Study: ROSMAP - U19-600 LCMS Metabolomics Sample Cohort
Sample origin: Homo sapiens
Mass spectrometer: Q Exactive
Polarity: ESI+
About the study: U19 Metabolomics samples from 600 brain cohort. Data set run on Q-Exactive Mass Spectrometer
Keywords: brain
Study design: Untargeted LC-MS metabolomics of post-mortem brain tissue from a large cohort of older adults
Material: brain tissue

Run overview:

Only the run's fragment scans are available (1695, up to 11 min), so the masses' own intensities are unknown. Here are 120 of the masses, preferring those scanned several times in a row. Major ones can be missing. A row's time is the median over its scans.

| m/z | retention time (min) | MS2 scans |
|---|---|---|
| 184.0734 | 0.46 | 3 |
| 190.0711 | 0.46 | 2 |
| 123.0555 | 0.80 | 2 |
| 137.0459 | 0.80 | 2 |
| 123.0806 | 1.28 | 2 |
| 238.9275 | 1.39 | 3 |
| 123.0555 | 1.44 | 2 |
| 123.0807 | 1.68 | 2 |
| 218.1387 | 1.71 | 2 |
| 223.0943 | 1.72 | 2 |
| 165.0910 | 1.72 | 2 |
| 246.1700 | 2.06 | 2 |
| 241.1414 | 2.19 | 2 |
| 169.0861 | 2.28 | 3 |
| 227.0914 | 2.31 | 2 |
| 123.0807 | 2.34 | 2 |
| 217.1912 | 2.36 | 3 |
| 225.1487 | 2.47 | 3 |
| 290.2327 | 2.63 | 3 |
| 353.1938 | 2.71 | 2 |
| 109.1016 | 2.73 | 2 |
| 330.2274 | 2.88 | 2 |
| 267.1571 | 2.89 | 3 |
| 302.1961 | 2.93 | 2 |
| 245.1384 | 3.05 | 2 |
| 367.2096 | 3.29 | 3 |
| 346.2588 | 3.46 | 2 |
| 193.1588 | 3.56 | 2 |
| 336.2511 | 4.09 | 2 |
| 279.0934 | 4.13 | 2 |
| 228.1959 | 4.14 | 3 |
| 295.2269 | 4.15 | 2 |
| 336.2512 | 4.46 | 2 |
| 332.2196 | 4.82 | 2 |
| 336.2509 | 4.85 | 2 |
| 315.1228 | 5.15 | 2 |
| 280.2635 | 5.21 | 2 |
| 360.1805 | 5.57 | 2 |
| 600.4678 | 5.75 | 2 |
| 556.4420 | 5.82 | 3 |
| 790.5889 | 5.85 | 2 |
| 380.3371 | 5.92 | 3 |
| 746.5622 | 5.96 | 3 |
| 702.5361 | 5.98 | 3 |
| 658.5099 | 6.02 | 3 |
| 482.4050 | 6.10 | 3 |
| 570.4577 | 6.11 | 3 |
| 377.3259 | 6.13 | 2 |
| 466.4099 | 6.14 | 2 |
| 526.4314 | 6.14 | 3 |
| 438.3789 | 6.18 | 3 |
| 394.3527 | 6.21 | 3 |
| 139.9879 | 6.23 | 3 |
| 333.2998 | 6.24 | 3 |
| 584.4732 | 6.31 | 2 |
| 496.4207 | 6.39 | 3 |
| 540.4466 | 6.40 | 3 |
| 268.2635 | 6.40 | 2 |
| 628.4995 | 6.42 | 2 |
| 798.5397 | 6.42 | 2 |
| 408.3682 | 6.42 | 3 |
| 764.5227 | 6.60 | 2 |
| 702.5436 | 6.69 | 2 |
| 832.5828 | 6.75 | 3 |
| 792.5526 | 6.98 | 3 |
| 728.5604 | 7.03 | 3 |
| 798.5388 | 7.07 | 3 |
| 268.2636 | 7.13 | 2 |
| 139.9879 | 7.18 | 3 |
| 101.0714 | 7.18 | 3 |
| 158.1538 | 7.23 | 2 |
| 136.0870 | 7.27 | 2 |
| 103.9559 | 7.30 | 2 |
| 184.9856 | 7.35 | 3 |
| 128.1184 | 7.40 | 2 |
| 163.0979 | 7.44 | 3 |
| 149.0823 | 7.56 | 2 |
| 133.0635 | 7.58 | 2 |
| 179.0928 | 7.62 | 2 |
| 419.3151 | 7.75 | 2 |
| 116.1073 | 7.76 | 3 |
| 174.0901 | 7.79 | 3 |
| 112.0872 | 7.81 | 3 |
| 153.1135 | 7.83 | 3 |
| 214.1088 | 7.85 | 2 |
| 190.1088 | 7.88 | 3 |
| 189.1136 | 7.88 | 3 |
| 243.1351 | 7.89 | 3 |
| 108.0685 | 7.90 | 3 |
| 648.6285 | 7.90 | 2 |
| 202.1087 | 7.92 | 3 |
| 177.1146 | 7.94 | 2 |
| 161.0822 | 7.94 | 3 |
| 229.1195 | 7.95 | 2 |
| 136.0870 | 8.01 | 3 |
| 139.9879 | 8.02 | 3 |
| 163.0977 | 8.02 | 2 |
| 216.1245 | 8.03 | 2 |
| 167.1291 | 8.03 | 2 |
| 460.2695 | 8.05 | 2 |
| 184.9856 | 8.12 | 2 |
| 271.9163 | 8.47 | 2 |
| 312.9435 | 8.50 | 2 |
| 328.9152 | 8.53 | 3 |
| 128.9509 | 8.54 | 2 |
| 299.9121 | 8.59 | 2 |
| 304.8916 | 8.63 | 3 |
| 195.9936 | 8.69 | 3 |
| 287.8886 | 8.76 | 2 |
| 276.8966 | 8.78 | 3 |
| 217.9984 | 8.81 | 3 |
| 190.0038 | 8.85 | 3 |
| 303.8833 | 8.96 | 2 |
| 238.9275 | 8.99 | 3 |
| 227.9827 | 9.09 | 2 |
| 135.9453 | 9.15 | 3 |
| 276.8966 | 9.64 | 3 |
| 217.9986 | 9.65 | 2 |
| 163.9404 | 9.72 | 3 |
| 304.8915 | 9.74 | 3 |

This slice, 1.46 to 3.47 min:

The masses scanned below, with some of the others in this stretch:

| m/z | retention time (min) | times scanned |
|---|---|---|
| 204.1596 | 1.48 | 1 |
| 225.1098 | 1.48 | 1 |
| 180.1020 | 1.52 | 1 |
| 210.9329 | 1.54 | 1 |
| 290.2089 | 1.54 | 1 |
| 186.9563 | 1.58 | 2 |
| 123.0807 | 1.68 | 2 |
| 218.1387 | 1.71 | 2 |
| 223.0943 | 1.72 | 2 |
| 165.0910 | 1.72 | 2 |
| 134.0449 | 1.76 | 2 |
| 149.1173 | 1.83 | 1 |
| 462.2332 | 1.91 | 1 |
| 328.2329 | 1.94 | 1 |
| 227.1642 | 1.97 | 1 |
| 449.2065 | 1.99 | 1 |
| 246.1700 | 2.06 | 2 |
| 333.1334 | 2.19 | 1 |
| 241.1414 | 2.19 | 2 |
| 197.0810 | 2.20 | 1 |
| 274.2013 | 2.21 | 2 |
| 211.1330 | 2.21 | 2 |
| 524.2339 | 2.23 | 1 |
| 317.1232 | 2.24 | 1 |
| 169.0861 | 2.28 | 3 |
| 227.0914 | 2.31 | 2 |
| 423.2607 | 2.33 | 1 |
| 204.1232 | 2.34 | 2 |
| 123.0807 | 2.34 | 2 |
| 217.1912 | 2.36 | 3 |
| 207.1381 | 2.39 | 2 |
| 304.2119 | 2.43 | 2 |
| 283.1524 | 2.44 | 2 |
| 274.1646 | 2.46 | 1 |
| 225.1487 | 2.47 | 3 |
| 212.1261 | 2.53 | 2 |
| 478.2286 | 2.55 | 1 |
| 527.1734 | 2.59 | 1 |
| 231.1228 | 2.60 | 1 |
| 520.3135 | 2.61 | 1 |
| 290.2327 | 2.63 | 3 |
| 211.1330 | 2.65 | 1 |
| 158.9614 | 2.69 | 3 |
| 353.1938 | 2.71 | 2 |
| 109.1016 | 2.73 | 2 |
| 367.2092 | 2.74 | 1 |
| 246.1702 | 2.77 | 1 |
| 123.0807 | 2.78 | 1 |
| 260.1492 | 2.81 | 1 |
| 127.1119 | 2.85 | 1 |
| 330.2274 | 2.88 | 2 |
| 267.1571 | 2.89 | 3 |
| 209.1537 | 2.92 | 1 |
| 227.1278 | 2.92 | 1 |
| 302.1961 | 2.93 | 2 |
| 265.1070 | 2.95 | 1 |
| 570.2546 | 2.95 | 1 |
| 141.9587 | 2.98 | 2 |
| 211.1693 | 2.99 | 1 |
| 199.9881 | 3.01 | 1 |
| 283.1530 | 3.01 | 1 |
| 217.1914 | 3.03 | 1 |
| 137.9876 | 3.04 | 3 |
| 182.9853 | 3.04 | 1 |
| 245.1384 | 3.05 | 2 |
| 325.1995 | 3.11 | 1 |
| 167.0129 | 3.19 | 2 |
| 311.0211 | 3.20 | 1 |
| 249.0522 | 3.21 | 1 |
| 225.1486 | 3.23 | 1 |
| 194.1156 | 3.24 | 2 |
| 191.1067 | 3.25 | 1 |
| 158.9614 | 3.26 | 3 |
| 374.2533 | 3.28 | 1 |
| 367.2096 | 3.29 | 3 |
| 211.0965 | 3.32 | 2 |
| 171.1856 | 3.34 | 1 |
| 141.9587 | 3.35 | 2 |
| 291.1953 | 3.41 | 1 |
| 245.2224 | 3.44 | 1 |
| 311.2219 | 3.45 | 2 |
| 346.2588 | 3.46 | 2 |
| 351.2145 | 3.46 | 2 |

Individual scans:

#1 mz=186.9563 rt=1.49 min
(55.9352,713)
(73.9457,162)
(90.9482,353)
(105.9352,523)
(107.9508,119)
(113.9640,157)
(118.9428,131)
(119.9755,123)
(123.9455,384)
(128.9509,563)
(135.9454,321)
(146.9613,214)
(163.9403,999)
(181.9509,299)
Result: Likely inorganic or metal-containing ion. Confidence 0.80.

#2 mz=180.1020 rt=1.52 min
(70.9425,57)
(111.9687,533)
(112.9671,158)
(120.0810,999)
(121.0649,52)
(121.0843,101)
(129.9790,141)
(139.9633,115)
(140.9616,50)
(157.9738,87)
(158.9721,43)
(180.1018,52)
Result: Best structure, with high confidence: Methyl l-phenylalaninate, COC(=O)C(N)Cc1ccccc1 (C10H13NO2, [M+H]+). Some main peaks are unassigned, so the spectrum may be mixed.

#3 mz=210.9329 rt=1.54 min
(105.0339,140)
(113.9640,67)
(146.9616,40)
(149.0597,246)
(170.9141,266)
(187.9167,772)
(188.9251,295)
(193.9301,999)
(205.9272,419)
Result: Likely inorganic or metal-containing ion. Confidence 0.80.

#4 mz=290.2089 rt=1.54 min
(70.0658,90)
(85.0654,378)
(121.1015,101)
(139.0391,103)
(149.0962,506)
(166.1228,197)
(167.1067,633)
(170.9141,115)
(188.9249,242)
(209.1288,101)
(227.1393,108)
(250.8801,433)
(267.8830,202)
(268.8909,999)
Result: Fragments with one fitting formula: 166.1228 C10H16NO+, 121.1015 C9H13+, 85.0654 C5H9O+, 70.0658 C4H8N+.

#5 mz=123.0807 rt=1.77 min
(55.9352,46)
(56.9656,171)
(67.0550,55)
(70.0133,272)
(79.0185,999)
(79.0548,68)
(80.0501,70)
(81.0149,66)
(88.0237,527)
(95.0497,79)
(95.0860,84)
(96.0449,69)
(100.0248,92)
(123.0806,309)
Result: Ion C8H11O+, likely [M+H]+ of C8H10O; structure open. Confidence 0.97.
Annotated peaks: 123.0806: precursor; 95.0860: C7H11+ (CO lost); 95.0497: C6H7O+ (C2H4 lost); 79.0548: C6H7+ (C2H4O lost); 79.0185: C5H3O+ (C3H8 lost); 67.0550: C5H7+ (C3H4O lost)

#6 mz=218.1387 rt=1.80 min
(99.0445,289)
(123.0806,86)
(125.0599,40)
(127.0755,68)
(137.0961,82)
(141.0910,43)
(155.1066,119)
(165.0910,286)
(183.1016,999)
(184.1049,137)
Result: Ion C10H20NO4+, likely [M+NH4]+ of C10H16O4; structure open. Confidence 0.99.
Candidates for C10H16O4 [M+NH4]+, with the chance of each: 6,9-dioxo-decanoic acid, CC(=O)CCC(=O)CCCCC(=O)O 0.18; none of these 0.82
Annotated peaks: 183.1016: C10H15O3+ (H2O + NH3 lost); 165.0910: C10H13O2+ (2 H2O + NH3 lost); 155.1066: C9H15O2+ (CH5NO2 lost); 141.0910: C8H13O2+ (C2H7NO2 lost); 137.0961: C9H13O+; 127.0755: C7H11O2+ (C3H9NO2 lost); 125.0599: C7H9O2+; 123.0806: C8H11O+; 99.0445: C5H7O2+

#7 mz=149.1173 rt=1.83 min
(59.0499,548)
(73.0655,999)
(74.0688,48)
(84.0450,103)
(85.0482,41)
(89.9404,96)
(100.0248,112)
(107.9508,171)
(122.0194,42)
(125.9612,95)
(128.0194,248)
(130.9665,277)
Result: Ion C7H17O3+, likely [M+H]+ of C7H16O3; structure open. Confidence 0.96. Likely class: Organooxygen compounds.
Annotated peaks: 73.0655: C4H9O+ (C3H8O2 lost); 59.0499: C3H7O+ (C4H10O2 lost)

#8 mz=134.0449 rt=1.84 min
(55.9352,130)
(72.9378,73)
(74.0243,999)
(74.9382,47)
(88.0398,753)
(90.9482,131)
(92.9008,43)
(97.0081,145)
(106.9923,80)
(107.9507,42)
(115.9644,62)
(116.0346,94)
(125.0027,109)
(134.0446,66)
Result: Best structure, with high confidence: Aspartic acid, NC(CC(=O)O)C(=O)O (C4H7NO4, [M+H]+). Confidence 0.96. Likely class: Carboxylic acids and derivatives.
Candidates for C4H7NO4 [M+H]+, with the chance of each: Aspartic acid, NC(CC(=O)O)C(=O)O 0.96; none of these 0.04
Annotated peaks: 134.0446: precursor; 116.0346: C4H6NO3+ (H2O lost); 88.0398: C3H6NO2+ (CH2O2 lost); 74.0243: C2H4NO2+ (C2H4O2 lost)

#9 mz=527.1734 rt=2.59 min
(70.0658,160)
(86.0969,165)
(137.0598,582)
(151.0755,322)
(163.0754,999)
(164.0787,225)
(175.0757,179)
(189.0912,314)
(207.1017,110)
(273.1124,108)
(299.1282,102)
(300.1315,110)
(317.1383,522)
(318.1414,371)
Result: Fragments with one fitting formula: 86.0969 C5H12N+.

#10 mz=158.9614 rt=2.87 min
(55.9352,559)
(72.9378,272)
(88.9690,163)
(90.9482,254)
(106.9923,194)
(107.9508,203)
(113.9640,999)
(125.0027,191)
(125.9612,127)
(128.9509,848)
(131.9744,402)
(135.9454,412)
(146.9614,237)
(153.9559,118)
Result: Likely salt cluster ion. Confidence 0.80.

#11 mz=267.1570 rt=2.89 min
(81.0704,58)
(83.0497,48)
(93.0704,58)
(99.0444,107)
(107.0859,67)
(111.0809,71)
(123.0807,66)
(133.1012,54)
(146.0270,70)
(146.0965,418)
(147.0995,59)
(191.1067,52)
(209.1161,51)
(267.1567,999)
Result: Best ion formula, uncertain: C13H24NaO4+. The call may need more than this one scan. Confidence 0.51.
Candidates for C13H24O4 [M+Na]+, with the chance of each: Brassylic acid, O=C(O)CCCCCCCCCCCC(=O)O 0.16; none of these 0.84
Annotated peaks: 267.1567: precursor; 209.1161: C10H18NaO3+ (C3H6O lost); 133.1012: C10H13+; 123.0807: C8H11O+; 111.0809: C7H11O+; 107.0859: C8H11+; 99.0444: C5H7O2+; 93.0704: C7H9+; 83.0497: C5H7O+; 81.0704: C6H9+

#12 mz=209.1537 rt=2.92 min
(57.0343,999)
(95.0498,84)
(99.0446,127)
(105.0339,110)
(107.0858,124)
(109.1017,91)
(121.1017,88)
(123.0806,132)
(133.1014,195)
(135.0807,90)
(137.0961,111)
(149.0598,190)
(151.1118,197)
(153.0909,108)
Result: Ion C13H21O2+, likely [M+H]+ of C13H20O2; structure open. Confidence 0.89.
Annotated peaks: 153.0909: C9H13O2+ (C4H8 lost); 151.1118: C10H15O+ (C3H6O lost); 137.0961: C9H13O+ (C4H8O lost); 135.0807: C9H11O+ (C4H10O lost); 133.1014: C10H13+ (C3H8O2 lost); 123.0806: C8H11O+ (C5H10O lost); 121.1017: C9H13+ (C4H8O2 lost); 109.1017: C8H13+; 107.0858: C8H11+; 105.0339: C7H5O+; 99.0446: C5H7O2+; 95.0498: C6H7O+; 57.0343: C3H5O+

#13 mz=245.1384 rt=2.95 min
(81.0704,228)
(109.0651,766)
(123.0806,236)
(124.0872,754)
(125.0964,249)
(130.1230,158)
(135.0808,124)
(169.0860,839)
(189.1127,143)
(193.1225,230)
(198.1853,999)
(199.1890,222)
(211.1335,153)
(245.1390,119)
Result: Best ion formula, uncertain: C12H21O5+. Confidence 0.79.
Annotated peaks: 245.1390: precursor; 189.1127: C9H17O4+ (C3H4O lost); 169.0860: C9H13O3+ (C3H8O2 lost); 135.0808: C9H11O+; 125.0964: C8H13O+; 123.0806: C8H11O+; 109.0651: C7H9O+; 81.0704: C6H9+

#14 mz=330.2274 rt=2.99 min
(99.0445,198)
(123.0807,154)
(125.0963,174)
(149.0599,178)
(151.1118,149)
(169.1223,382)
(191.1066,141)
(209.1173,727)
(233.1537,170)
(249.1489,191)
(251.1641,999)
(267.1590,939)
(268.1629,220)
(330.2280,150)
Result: Ion C17H32NO5+, likely [M+NH4]+ of C17H28O5; structure open. Confidence 0.83.
Candidates for C17H28O5 [M+NH4]+, with the chance of each: Arteether, CCOC1OC2OC3(C)CCC4C(C)CCC(C1C)C24OO3 0.22; none of these 0.78
Annotated peaks: 330.2280: precursor; 267.1590: C15H23O4+; 251.1641: C15H23O3+; 249.1489: C15H21O3+; 233.1537: C15H21O2+; 169.1223: C10H17O2+; 151.1118: C10H15O+; 149.0599: C9H9O2+; 125.0963: C8H13O+; 123.0807: C8H11O+; 99.0445: C5H7O2+

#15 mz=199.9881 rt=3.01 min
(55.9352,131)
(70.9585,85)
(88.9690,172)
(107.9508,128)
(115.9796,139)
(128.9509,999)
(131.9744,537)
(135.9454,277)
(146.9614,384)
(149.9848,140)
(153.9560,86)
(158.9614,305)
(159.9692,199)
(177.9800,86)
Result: Likely inorganic or metal-containing ion. Confidence 0.80.

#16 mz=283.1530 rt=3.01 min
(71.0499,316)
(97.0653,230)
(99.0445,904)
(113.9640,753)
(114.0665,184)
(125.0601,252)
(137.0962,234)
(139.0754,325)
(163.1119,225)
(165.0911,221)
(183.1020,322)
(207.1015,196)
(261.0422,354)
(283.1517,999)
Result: Mass differences fit C6H10O4 to 137.0962. Fragments with one fitting formula: 163.1119 C11H15O+, 137.0962 C9H13O+, 125.0601 C7H9O2+, 114.0665 C4H8N3O+, 99.0445 C5H7O2+, 97.0653 C6H9O+.

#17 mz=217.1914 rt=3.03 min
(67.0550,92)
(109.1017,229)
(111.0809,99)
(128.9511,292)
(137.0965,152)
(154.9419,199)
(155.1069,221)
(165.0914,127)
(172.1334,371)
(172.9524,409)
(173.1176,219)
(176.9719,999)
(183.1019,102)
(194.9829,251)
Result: Mass differences fit C2H7N to 172.1334. Fragments with one fitting formula: 172.1334 C9H18NO2+, 109.1017 C8H13+.

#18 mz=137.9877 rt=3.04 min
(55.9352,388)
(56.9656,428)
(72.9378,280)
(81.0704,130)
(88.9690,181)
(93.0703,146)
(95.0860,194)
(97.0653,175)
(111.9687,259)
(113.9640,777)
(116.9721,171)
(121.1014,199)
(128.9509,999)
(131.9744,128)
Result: Likely inorganic or metal-containing ion. Confidence 0.80.

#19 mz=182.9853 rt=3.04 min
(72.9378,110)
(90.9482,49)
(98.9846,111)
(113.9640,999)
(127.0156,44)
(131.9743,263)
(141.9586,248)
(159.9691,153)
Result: Likely inorganic or metal-containing ion. Confidence 0.80.

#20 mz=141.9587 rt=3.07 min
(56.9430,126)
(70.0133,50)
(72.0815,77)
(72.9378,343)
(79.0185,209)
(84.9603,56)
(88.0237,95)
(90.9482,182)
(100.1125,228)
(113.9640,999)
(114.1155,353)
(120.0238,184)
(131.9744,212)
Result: Likely inorganic or metal-containing ion. Confidence 0.80.

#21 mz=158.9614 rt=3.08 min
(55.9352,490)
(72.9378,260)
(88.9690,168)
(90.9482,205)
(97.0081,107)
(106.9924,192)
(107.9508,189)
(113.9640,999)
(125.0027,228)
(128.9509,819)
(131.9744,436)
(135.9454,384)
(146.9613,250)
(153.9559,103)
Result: Likely salt cluster ion. Confidence 0.80.

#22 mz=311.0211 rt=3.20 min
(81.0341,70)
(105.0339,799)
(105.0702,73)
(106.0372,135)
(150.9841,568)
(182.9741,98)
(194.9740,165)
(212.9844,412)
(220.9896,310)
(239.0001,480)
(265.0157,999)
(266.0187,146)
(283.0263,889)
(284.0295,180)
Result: Mass differences fit CO to 283.0263, CH2O2 to 265.0157. Fragments with one fitting formula: 105.0702 C8H9+, 81.0341 C5H5O+.

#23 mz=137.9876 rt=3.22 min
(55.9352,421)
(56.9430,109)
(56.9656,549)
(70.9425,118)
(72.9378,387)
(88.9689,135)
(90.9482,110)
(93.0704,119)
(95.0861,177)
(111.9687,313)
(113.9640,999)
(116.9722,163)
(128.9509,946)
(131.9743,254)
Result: Likely inorganic or metal-containing ion. Confidence 0.80.

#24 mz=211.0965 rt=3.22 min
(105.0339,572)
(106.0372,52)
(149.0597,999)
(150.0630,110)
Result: Likely 2-(2-Hydroxyethoxy)ethyl benzoate, O=C(OCCOCCO)c1ccccc1 (C11H14O4, [M+H]+). Confidence 0.76. Likely class: Benzene and substituted derivatives.
Candidates for C11H14O4 [M+H]+, with the chance of each: 2-(2-Hydroxyethoxy)ethyl benzoate, O=C(OCCOCCO)c1ccccc1 0.76; none of these 0.24
Annotated peaks: 149.0597: C9H9O2+ (C2H6O2 lost); 105.0339: C7H5O+ benzoyl

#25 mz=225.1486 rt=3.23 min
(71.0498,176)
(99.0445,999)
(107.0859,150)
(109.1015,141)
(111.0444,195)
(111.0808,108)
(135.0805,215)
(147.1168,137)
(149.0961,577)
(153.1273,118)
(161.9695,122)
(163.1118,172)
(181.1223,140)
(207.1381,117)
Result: Ion formula C13H21O3+; adduct and structure open. This scan alone may not settle the call. Confidence 0.97.
Annotated peaks: 207.1381: C13H19O2+ (H2O lost); 181.1223: C11H17O2+ (C2H4O lost); 163.1118: C11H15O+ (C2H6O2 lost); 153.1273: C10H17O+ (C3H4O2 lost); 149.0961: C10H13O+ (C3H8O2 lost); 147.1168: C11H15+ (C2H6O3 lost); 135.0805: C9H11O+ (C4H10O2 lost); 111.0808: C7H11O+; 111.0444: C6H7O2+; 109.1015: C8H13+; 107.0859: C8H11+; 99.0445: C5H7O2+; 71.0498: C4H7O+

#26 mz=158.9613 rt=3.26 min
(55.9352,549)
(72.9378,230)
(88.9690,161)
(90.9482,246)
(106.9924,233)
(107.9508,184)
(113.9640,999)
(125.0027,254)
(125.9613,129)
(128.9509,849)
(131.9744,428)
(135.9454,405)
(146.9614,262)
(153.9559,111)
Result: Likely salt cluster ion. Confidence 0.80.

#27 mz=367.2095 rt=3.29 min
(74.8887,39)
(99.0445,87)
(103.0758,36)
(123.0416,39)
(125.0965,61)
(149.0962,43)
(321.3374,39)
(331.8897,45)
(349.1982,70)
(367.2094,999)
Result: Ion C18H32NaO6+, likely [M+Na]+ of C18H32O6; structure open. This scan alone may not settle the call. Confidence 0.74.
Annotated peaks: 367.2094: precursor; 149.0962: C10H13O+; 125.0965: C8H13O+; 123.0416: C5H8NaO2+; 103.0758: C5H11O2+; 99.0445: C5H7O2+

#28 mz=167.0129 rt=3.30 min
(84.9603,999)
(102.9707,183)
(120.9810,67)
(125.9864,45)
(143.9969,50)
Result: Likely inorganic or metal-containing ion. Confidence 0.80.

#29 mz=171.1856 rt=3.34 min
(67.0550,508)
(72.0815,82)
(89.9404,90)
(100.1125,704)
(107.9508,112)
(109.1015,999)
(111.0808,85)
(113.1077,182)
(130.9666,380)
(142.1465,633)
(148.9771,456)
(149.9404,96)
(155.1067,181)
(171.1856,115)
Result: Ion C10H23N2+, likely [M+H]+ of C10H22N2; structure open.

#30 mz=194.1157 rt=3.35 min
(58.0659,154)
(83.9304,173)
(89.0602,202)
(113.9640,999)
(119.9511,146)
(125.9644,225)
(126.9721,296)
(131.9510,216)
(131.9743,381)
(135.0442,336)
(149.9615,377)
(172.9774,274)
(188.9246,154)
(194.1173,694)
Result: Likely inorganic or metal-containing ion. This scan alone may not settle the call. Confidence 0.78.

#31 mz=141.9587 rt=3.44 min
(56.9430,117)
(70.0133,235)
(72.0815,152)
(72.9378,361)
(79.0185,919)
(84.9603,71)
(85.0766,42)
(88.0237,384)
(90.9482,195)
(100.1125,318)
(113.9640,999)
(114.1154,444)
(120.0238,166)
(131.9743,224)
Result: Probably not a sample metabolite as such: iron adduct ion, FeC3H4NO2+. This scan alone may not settle the call. Confidence 0.95.

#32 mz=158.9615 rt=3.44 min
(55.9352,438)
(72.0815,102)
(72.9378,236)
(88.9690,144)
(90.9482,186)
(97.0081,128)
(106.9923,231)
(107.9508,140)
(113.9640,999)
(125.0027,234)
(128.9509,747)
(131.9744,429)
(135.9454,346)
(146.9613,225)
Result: Likely salt cluster ion. Confidence 0.80.

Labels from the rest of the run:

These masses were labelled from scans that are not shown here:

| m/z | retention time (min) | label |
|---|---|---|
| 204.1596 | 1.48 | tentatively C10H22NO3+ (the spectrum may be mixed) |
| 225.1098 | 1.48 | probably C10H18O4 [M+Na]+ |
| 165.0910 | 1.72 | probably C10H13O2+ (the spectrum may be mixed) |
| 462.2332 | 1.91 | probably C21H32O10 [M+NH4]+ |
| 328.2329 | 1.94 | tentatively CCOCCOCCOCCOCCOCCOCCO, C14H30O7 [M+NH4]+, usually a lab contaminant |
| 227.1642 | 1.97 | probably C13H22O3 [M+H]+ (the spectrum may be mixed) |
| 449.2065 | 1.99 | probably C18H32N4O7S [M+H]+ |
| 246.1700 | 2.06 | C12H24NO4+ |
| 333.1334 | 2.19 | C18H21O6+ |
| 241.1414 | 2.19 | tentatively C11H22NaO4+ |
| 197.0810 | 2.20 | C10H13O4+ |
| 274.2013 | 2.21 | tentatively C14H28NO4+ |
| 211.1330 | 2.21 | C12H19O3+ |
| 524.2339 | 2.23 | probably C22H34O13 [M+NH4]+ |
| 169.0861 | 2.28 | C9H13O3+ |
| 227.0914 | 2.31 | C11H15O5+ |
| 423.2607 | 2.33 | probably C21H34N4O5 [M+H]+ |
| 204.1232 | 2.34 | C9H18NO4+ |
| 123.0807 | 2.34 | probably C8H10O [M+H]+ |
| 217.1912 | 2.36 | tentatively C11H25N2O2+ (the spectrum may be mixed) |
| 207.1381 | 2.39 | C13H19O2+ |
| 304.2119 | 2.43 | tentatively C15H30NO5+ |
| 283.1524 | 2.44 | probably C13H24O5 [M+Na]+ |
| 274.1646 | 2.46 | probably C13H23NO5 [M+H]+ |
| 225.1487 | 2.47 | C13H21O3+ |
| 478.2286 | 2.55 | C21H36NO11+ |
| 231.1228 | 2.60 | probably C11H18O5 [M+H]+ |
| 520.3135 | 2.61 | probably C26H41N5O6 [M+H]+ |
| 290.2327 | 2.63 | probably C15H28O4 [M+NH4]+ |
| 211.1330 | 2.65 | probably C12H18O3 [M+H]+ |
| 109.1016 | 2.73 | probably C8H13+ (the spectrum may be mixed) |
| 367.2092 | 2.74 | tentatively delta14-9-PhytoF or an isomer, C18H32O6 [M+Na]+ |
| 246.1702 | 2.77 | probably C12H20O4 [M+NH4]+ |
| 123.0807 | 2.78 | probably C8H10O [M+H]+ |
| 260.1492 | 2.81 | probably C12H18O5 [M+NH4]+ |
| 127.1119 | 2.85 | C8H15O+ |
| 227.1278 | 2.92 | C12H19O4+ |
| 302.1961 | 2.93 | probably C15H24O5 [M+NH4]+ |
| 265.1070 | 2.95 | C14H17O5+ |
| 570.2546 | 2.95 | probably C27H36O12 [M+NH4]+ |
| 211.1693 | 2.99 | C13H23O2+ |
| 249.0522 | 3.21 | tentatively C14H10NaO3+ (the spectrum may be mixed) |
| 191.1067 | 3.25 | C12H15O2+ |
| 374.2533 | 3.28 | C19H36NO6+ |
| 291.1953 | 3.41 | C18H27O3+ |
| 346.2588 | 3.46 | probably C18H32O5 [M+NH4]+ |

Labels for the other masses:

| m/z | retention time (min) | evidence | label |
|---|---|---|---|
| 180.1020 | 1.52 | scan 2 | likely Methyl l-phenylalaninate, C10H13NO2 [M+H]+ (the spectrum may be mixed) |
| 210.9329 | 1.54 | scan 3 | probably an inorganic or metal-containing ion |
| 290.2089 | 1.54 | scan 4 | not assigned |
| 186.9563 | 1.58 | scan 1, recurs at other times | probably an inorganic or metal-containing ion (perhaps background, or a peak's tail) |
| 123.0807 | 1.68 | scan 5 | probably C8H10O [M+H]+ |
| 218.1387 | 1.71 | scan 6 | probably C10H16O4 [M+NH4]+ |
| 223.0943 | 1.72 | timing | probably [M+Na]+ of the molecule that gives 218.1387 (C10H16O4) |
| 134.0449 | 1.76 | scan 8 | Aspartic acid, C4H7NO4 [M+H]+ |
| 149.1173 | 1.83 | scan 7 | probably C7H16O3 [M+H]+ |
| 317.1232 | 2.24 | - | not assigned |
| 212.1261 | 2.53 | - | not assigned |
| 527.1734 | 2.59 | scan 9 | not assigned |
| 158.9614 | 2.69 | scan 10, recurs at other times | probably a salt cluster ion (perhaps background, or a peak's tail) |
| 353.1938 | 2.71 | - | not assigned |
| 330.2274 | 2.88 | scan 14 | probably C17H28O5 [M+NH4]+ |
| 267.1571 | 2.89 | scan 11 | tentatively C13H24NaO4+ |
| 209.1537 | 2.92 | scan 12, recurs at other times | probably C13H20O2 [M+H]+ (perhaps background, or a peak's tail) |
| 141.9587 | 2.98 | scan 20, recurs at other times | probably an inorganic or metal-containing ion (perhaps background, or a peak's tail) |
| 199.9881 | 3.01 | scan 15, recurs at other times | probably an inorganic or metal-containing ion (perhaps background, or a peak's tail) |
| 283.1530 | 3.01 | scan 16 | not assigned |
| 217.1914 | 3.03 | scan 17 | not assigned |
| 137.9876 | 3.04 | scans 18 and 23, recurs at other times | probably an inorganic or metal-containing ion (perhaps background, or a peak's tail) |
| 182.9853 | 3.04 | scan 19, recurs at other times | probably an inorganic or metal-containing ion (perhaps background, or a peak's tail) |
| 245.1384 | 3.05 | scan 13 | tentatively C12H21O5+ |
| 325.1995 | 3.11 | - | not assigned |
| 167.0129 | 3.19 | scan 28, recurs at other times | probably an inorganic or metal-containing ion (perhaps background, or a peak's tail) |
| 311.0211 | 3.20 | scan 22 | not assigned |
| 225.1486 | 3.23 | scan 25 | probably C13H21O3+ |
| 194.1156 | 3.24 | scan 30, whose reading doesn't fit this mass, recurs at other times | not assigned (perhaps background, or a peak's tail) |
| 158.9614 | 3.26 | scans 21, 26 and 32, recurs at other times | probably a salt cluster ion (perhaps background, or a peak's tail) |
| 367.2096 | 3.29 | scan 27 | probably C18H32O6 [M+Na]+ |
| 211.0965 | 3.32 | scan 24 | likely 2-(2-Hydroxyethoxy)ethyl benzoate, C11H14O4 [M+H]+, usually a lab contaminant |
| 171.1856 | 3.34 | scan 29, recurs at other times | probably C10H22N2 [M+H]+ (perhaps background, or a peak's tail) |
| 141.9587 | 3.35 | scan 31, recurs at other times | probably an iron adduct ion (perhaps background, or a peak's tail) |
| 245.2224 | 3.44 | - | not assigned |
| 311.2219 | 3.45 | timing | probably [M+H-H2O]+ of the molecule that gives 346.2588 (C18H32O5) |
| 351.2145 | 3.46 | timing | probably [M+Na]+ of the molecule that gives 346.2588 (C18H32O5) |

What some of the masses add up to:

- At 1.71 min, 2 masses probably come from one molecule, C10H16O4: 218.1387 [M+NH4]+ and 223.0943 [M+Na]+.
- At 3.46 min, 3 masses probably come from one molecule, C18H32O5: 346.2588 [M+NH4]+, 351.2145 [M+Na]+ and 311.2219 [M+H-H2O]+.